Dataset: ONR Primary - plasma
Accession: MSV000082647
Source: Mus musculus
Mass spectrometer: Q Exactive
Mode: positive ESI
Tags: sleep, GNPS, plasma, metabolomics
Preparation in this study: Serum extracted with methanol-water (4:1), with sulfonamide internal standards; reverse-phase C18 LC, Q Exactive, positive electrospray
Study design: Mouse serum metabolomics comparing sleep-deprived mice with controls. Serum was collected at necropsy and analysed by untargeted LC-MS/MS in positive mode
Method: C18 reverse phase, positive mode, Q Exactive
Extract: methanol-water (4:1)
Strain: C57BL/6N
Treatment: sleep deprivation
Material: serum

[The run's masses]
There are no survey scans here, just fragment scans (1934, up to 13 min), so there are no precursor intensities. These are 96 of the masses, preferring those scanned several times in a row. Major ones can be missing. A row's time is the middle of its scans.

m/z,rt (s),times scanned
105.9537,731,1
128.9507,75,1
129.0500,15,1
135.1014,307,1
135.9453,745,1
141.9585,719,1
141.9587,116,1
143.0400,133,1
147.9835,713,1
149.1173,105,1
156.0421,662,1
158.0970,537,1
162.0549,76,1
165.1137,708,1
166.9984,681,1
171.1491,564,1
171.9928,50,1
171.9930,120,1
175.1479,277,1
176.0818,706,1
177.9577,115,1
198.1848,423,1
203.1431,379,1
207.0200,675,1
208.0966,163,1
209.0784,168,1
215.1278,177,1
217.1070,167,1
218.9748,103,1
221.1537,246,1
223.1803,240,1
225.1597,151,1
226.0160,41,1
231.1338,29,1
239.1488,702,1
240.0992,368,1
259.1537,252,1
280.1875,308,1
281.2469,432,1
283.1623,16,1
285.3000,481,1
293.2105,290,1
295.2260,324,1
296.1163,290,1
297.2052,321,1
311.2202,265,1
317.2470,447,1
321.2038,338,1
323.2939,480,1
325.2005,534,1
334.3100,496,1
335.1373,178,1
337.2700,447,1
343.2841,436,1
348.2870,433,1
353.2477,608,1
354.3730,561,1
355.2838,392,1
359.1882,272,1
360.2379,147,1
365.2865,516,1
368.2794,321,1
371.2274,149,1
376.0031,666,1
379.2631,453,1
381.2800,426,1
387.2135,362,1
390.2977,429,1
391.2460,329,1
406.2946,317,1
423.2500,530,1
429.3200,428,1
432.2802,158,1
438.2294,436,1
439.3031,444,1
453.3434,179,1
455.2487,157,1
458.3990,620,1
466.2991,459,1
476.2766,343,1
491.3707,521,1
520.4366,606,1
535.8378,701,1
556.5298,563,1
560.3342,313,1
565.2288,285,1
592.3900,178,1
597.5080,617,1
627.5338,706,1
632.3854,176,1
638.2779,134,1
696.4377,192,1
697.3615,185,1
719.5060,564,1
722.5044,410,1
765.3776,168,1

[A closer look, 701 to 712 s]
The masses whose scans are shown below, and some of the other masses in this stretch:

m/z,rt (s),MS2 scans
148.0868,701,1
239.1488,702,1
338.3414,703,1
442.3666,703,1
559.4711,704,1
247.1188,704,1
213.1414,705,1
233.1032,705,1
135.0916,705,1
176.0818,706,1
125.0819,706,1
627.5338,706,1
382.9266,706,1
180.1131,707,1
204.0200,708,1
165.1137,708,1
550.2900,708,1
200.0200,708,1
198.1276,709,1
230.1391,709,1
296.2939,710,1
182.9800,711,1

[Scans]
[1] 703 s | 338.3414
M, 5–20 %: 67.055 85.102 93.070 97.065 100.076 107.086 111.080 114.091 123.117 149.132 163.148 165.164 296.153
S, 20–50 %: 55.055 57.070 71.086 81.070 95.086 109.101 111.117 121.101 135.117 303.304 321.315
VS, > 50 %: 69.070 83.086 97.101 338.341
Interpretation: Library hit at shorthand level: FA 22:1 amide | C22H43NO | [M+H]+. Class: fatty acid amide.
Peak formulas, by exact mass:
- m/z 338.341 C22H44NO+ precursor
- m/z 321.315 C22H41O+ (NH3 lost)
- m/z 303.304 C22H39+ (H2O + NH3 lost)
- m/z 163.148 C12H19+
- m/z 149.132 C11H17+
- m/z 135.117 C10H15+
- m/z 123.117 C9H15+
- m/z 121.101 C9H13+
- m/z 114.091 C6H12NO+
- m/z 111.117 C8H15+
- m/z 111.080 C7H11O+
- m/z 109.101 C8H13+
- m/z 107.086 C8H11+
- m/z 100.076 C5H10NO+
- m/z 97.101 C7H13+
- m/z 97.065 C6H9O+
- m/z 95.086 C7H11+
- m/z 93.070 C7H9+
- m/z 85.102 C6H13+
- m/z 83.086 C6H11+
- m/z 81.070 C6H9+
- m/z 71.086 C5H11+
- m/z 69.070 C5H9+
- m/z 67.055 C5H7+
- m/z 57.070 C4H9+
- m/z 55.055 C4H7+

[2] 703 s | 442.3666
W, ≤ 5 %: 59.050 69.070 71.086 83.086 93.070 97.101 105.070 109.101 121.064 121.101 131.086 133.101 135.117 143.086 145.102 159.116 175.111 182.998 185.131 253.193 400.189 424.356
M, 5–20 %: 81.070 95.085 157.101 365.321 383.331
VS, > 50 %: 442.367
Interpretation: Level 4: C29H47NO2 | [M+H]+.
Peak formulas, by exact mass:
- m/z 442.367 C29H48NO2+ precursor
- m/z 424.356 C29H46NO+ (H2O lost)
- m/z 383.331 C27H43O+ (C2H5NO lost)
- m/z 365.321 C27H41+ (C2H7NO2 lost)
- m/z 175.111 C12H15O+
- m/z 159.116 C12H15+
- m/z 157.101 C12H13+
- m/z 145.102 C11H13+
- m/z 143.086 C11H11+
- m/z 135.117 C10H15+
- m/z 133.101 C10H13+
- m/z 131.086 C10H11+
- m/z 121.101 C9H13+
- m/z 121.064 C8H9O+
- m/z 109.101 C8H13+
- m/z 105.070 C8H9+
- m/z 97.101 C7H13+
- m/z 95.085 C7H11+
- m/z 93.070 C7H9+
- m/z 83.086 C6H11+
- m/z 81.070 C6H9+
- m/z 71.086 C5H11+
- m/z 69.070 C5H9+
- m/z 59.050 C3H7O+

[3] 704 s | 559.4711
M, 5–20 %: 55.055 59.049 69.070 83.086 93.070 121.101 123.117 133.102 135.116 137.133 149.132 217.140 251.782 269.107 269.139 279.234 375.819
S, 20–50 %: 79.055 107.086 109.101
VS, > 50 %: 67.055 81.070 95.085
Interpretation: Best ion formula, uncertain: C36H63O4+. Confidence 0.82.
Peak formulas, by exact mass:
- m/z 149.132 C11H17+
- m/z 137.133 C10H17+
- m/z 135.116 C10H15+
- m/z 133.102 C10H13+
- m/z 123.117 C9H15+
- m/z 121.101 C9H13+
- m/z 109.101 C8H13+
- m/z 107.086 C8H11+
- m/z 95.085 C7H11+
- m/z 93.070 C7H9+
- m/z 83.086 C6H11+
- m/z 81.070 C6H9+
- m/z 79.055 C6H7+
- m/z 69.070 C5H9+
- m/z 67.055 C5H7+
- m/z 59.049 C3H7O+
- m/z 55.055 C4H7+

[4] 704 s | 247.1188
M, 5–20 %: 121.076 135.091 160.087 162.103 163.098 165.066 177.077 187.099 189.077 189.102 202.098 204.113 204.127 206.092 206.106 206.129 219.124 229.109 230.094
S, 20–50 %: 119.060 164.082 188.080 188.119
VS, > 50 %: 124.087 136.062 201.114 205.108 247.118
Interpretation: The ion is C12H15N4O2+. Confidence 0.93.
Peak formulas, by exact mass:
- m/z 247.118 C12H15N4O2+ precursor
- m/z 229.109 C12H13N4O+ (H2O lost)
- m/z 219.124 C11H15N4O+ (CO lost)
- m/z 206.106 C11H14N2O2+•
- m/z 206.092 C10H12N3O2+ (C2H3N lost)
- m/z 205.108 C10H13N4O+ (C2H2O lost)
- m/z 204.113 C11H14N3O+ (HNCO lost)
- m/z 202.098 C11H12N3O+ (CH3NO lost)
- m/z 201.114 C11H13N4+ (CH2O2 lost)
- m/z 189.102 C11H13N2O+ (CH2N2O lost)
- m/z 189.077 C9H9N4O+ (C3H6O lost)
- m/z 188.119 C11H14N3+ (CHNO2 lost)
- m/z 177.077 C8H9N4O+ (C4H6O lost)
- m/z 165.066 C8H9N2O2+ (C4H6N2 lost)
- m/z 164.082 C8H10N3O+ (C4H5NO lost)
- m/z 163.098 C8H11N4+ (C4H4O2 lost)
- m/z 162.103 C9H12N3+ (C3H3NO2 lost)
- m/z 160.087 C9H10N3+ (C3H5NO2 lost)
- m/z 135.091 C8H11N2+
- m/z 124.087 C6H10N3+
- m/z 121.076 C7H9N2+
- m/z 119.060 C7H7N2+

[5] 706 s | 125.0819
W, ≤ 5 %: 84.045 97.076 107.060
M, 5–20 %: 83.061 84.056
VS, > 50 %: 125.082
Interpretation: The ion is C5H9N4+. Confidence 1.00.
Peak formulas, by exact mass:
- m/z 125.082 C5H9N4+ precursor
- m/z 84.056 C3H6N3+ (C2H3N lost)
- m/z 83.061 C4H7N2+ (CH2N2 lost)

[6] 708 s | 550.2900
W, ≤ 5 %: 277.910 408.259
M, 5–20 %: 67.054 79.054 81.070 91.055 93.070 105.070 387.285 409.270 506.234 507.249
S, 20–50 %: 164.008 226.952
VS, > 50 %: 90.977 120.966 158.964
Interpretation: Best ion formula, uncertain: C27H46NNaO7P+. Some main peaks are unassigned, so the spectrum may be mixed.

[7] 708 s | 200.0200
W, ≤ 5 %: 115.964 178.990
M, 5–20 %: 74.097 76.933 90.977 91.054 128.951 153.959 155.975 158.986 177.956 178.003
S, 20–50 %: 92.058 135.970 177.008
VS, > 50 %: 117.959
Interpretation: Unknown.

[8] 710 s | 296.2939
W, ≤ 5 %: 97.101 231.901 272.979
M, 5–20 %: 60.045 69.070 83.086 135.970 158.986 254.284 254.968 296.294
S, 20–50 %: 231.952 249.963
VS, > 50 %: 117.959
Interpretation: Fragments with one fitting formula: 83.086 C6H11+, 69.070 C5H9+, 60.045 C2H6NO+.

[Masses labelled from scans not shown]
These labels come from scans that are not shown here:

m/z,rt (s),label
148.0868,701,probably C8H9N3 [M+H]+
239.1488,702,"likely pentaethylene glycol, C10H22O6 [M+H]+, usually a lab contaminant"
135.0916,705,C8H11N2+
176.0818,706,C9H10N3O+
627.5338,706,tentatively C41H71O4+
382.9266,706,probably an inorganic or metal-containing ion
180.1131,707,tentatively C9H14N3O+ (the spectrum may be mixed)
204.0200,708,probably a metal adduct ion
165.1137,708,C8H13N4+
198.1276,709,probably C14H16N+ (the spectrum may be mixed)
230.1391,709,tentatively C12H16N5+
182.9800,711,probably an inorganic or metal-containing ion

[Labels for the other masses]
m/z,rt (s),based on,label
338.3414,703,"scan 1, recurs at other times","putatively FA 22:1 amide, C22H43NO [M+H]+, usually a lab contaminant (perhaps background, or a peak's tail)"
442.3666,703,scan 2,probably C29H47NO2 [M+H]+
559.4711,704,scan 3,tentatively C36H63O4+
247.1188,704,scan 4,C12H15N4O2+
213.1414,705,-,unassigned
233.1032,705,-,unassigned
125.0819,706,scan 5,C5H9N4+
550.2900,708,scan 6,tentatively C27H46NNaO7P+ (the spectrum may be mixed)
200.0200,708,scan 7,unassigned
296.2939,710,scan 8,unassigned